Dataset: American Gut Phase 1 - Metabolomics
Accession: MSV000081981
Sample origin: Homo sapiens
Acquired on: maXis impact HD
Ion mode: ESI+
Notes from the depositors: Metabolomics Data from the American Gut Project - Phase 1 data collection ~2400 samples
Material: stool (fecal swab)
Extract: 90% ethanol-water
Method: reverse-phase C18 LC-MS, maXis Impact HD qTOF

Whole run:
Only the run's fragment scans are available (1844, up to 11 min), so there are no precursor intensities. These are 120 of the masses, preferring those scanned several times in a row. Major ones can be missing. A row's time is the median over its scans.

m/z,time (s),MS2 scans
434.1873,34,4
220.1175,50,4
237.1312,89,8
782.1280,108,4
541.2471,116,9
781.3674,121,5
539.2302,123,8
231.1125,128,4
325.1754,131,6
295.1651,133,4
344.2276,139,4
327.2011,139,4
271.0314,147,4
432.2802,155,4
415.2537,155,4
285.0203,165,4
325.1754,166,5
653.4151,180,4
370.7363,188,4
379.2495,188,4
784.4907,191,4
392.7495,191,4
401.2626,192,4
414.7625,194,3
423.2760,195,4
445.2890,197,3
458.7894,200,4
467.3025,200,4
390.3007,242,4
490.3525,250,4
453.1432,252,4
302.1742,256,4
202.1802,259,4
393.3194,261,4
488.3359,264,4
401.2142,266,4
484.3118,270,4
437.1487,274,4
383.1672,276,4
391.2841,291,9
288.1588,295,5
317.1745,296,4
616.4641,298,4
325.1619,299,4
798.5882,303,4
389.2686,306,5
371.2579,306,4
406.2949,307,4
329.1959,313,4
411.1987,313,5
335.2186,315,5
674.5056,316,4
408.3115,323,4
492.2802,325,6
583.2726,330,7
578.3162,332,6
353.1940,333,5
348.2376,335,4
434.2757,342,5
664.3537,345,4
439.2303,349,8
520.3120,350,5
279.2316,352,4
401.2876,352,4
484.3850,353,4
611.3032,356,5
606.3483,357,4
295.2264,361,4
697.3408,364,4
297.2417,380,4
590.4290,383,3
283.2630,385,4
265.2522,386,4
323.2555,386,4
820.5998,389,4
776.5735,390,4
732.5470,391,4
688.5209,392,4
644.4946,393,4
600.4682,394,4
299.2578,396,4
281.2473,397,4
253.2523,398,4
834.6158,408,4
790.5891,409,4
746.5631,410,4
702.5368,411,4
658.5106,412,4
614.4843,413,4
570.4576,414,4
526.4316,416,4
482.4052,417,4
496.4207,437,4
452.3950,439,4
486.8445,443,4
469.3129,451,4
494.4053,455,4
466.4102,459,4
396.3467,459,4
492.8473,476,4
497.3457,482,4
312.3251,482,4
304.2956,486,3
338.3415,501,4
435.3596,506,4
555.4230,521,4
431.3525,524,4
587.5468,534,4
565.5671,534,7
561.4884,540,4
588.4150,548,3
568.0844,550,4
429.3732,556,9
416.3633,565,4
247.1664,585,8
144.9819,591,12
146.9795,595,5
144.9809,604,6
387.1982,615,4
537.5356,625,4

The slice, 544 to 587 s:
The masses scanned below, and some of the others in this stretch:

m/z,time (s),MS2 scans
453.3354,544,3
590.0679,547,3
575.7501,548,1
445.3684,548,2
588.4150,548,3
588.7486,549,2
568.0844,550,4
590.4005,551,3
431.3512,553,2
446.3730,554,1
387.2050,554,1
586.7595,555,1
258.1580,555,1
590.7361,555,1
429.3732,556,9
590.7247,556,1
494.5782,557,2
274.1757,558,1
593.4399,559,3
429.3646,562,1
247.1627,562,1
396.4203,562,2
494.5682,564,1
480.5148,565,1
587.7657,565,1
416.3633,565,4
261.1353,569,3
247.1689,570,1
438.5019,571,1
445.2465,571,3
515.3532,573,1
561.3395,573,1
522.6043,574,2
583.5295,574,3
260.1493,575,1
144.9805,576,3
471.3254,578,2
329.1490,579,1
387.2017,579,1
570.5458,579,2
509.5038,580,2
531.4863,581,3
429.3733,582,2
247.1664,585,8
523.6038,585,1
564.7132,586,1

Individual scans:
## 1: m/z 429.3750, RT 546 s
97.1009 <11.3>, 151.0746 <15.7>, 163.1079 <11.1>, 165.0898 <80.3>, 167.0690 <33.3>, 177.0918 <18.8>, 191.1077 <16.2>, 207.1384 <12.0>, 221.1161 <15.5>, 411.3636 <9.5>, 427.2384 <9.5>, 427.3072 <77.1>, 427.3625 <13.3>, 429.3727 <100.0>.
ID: Mass differences fit H2O to 411.3636. Low-mass fragments fit 97.1009 C7H13+. Formula: undetermined. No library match.

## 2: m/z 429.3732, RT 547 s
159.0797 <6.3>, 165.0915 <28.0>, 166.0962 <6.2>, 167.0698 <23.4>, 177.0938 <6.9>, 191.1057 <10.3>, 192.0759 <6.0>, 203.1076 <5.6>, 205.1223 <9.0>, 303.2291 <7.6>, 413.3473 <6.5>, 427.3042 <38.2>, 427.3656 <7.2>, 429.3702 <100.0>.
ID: The ion is C29H49O2+. This scan alone may not settle the call.

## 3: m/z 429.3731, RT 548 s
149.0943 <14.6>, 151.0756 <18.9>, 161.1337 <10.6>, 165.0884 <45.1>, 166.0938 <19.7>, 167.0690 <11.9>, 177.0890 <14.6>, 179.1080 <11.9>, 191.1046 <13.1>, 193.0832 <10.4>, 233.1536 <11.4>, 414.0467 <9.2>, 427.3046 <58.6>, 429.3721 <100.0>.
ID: The ion is C29H49O2+. This scan alone may not settle the call.

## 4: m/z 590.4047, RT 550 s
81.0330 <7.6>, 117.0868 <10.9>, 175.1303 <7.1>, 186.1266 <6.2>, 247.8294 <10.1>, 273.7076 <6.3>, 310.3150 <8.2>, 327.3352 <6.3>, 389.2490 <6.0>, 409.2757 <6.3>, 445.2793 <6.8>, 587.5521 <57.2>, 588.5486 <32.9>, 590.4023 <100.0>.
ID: Low-mass fragments fit 81.0330 C5H5O+. Formula: undetermined. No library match.

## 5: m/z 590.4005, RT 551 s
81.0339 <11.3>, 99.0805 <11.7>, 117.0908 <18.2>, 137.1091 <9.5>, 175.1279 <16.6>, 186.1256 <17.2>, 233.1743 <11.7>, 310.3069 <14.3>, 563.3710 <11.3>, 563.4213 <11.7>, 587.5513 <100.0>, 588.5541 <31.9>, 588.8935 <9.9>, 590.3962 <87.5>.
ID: Low-mass fragments fit 117.0908 C6H13O2+, 99.0805 C6H11O+, 81.0339 C5H5O+. Formula: undetermined. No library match.

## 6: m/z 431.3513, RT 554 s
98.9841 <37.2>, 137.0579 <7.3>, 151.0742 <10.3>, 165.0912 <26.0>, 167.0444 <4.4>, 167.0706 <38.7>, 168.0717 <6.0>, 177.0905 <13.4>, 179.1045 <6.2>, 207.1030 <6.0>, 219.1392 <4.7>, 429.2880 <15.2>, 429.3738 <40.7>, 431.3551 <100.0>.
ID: Low-mass fragments fit 165.0912 C10H13O2+. Formula: undetermined. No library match.

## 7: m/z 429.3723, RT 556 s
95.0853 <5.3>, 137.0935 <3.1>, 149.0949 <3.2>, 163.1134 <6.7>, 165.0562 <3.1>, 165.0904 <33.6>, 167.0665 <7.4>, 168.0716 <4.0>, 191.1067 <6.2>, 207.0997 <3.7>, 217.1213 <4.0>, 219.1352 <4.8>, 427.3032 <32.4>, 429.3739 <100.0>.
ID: The ion is C29H49O2+.

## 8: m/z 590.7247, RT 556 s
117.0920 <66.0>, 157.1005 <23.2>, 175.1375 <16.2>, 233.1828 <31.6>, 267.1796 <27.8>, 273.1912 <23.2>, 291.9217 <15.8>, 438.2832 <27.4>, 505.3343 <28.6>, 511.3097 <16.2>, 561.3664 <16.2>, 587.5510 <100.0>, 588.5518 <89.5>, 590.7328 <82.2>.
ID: Low-mass fragments fit 157.1005 C12H13+. Formula: undetermined. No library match.

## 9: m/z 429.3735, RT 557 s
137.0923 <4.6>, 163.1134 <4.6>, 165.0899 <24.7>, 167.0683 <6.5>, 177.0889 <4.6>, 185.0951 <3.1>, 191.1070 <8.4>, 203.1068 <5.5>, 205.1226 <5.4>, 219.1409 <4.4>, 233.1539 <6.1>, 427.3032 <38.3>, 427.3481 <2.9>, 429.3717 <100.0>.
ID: The ion is C29H49O2+. This scan alone may not settle the call.

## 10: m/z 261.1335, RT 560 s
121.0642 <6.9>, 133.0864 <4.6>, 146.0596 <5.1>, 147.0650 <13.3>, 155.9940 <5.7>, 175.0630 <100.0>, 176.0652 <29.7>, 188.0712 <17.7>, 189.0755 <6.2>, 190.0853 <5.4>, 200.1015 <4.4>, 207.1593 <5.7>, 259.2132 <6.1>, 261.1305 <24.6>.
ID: Low-mass fragments fit 147.0650 C6H11O4+. Formula: undetermined. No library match.

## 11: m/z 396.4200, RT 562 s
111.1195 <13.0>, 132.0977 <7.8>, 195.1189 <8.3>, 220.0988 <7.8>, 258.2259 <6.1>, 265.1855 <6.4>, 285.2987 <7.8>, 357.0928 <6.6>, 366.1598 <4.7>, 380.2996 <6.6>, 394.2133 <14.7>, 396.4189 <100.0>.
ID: Tentative composition C26H54NO+. This scan alone may not settle the call.

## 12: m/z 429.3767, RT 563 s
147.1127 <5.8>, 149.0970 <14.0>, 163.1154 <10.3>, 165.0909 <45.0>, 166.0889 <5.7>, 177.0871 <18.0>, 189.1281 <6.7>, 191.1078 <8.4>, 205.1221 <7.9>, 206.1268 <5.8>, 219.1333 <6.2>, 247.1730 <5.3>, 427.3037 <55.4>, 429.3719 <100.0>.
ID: Low-mass fragments fit 165.0909 C10H13O2+, 147.1127 C6H15N2O2+. Formula: undetermined. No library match.

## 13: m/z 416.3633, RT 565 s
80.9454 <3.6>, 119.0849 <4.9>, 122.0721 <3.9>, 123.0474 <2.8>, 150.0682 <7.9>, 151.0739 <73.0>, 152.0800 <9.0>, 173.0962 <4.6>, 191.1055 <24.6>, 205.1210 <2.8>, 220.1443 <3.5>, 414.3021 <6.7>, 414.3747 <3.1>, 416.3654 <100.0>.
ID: Low-mass fragments fit 119.0849 C9H11+. Tentative formulas, best first: C26H46N3O+, score 0.22. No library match.

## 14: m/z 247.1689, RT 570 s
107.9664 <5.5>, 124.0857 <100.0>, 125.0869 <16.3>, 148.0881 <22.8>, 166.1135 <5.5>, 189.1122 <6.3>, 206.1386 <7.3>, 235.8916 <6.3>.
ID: Tentative composition C16H23O2+. This scan alone may not settle the call. Much of the strong signal is not assigned to this ion.

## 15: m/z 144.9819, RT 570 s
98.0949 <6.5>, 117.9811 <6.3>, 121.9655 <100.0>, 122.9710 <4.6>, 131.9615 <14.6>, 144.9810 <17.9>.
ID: Reads as inorganic or metal-containing ion.

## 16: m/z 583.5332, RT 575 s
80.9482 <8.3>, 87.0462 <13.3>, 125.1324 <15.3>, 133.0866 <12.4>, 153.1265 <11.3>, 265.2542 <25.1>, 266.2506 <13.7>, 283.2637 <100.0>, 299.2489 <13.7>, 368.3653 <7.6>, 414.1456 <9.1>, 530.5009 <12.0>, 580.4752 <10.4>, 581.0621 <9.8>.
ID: Low-mass fragments fit 125.1324 C9H17+. Formula: undetermined. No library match.

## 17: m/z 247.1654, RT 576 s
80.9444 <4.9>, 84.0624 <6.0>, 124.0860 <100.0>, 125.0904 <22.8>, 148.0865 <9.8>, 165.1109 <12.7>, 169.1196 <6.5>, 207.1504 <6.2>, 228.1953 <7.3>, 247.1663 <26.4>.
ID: Tentative composition C12H19N6+. This scan alone may not settle the call.
Peak assignments:
- m/z 124.0860 C6H10N3+ (loss of C6H9N3)
- m/z 148.0865 C8H10N3+ (loss of C4H9N3)
- m/z 169.1196 C6H13N6+ (loss of C6H6)
- m/z 247.1663 C12H19N6+ (precursor)

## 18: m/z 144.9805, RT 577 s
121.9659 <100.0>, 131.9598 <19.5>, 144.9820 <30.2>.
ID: Reads as inorganic or metal-containing ion.

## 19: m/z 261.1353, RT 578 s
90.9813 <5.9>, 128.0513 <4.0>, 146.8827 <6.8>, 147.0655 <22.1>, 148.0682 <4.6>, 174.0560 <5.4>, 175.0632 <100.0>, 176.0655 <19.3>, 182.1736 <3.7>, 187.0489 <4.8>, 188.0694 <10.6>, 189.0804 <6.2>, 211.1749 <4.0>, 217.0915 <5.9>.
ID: Tentatively Diaveridine, COc1ccc(Cc2cnc(N)nc2N)cc1OC (C13H16N4O2, [M+H]+). This scan alone may not settle the call.
Peak assignments:
- m/z 147.0655 C7H7N4+ (loss of C6H10O2)
- m/z 175.0632 C10H9NO2+•
- m/z 187.0489 C10H7N2O2+ (loss of C3H10N2)
- m/z 188.0694 C11H10NO2+ (loss of C2H7N3)
Ranked candidates for C13H16N4O2 [M+H]+:
- Diaveridine, COc1ccc(Cc2cnc(N)nc2N)cc1OC, p=0.58
- none of these, p=0.42

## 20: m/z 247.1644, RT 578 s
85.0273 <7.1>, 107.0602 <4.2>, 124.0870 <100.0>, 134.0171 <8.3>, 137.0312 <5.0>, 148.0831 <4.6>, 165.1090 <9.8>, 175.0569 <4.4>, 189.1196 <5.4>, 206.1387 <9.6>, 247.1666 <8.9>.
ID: Tentative composition C11H23N2O4+. This scan alone may not settle the call.
Peak assignments:
- m/z 85.0273 C4H5O2+ (loss of C7H18N2O2)
- m/z 107.0602 C6H7N2+
- m/z 206.1387 C9H20NO4+ (loss of C2H3N)
- m/z 247.1666 C11H23N2O4+ (precursor)

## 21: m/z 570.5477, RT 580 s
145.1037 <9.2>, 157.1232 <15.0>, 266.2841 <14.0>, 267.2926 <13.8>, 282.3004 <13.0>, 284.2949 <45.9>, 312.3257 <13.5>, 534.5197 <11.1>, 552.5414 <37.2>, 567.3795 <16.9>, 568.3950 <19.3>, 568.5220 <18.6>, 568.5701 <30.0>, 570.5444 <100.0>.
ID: The ion is C35H72NO4+. This scan alone may not settle the call.

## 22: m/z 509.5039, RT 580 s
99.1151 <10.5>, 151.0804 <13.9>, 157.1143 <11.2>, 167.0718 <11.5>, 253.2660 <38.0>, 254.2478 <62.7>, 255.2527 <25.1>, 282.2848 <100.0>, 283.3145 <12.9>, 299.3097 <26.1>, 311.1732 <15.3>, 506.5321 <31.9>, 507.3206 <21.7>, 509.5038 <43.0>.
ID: Tentative composition C32H65N2O2+. This scan alone may not settle the call. Much of the strong signal is not assigned to this ion.

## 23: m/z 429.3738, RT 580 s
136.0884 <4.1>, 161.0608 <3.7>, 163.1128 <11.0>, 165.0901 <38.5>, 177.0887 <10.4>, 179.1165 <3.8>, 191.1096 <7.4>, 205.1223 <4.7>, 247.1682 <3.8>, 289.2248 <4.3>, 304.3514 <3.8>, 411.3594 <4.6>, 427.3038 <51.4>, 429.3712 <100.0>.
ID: Tentative composition C29H49O2+.

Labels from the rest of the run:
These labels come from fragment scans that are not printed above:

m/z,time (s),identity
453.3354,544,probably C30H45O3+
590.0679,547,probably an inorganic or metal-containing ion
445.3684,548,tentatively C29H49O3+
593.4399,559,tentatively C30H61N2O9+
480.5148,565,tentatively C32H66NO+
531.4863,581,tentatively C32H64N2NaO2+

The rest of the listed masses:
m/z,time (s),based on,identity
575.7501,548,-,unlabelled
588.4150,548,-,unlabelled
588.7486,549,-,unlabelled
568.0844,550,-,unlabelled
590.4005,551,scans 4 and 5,unlabelled
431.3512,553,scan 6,unlabelled
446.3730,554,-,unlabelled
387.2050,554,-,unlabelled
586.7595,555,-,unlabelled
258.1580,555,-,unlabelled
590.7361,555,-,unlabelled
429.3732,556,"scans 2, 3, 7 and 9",probably C29H49O2+
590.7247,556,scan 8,unlabelled
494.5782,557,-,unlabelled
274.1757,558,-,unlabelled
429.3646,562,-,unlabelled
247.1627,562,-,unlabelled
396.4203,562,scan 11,tentatively C26H54NO+
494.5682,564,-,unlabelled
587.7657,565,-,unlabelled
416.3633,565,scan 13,unlabelled
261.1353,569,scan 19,"tentatively Diaveridine, C13H16N4O2 [M+H]+"
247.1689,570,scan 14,tentatively C16H23O2+ (the spectrum may be mixed)
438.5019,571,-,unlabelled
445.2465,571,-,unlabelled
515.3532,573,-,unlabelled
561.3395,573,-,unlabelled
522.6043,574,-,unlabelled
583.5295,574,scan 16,unlabelled
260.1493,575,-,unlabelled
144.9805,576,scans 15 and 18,probably an inorganic or metal-containing ion
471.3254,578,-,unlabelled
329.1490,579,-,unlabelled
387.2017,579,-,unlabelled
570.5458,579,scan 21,probably C35H72NO4+
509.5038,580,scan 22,tentatively C32H65N2O2+ (the spectrum may be mixed)
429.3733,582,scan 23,tentatively C29H49O2+
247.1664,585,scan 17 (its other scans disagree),tentatively C12H19N6+
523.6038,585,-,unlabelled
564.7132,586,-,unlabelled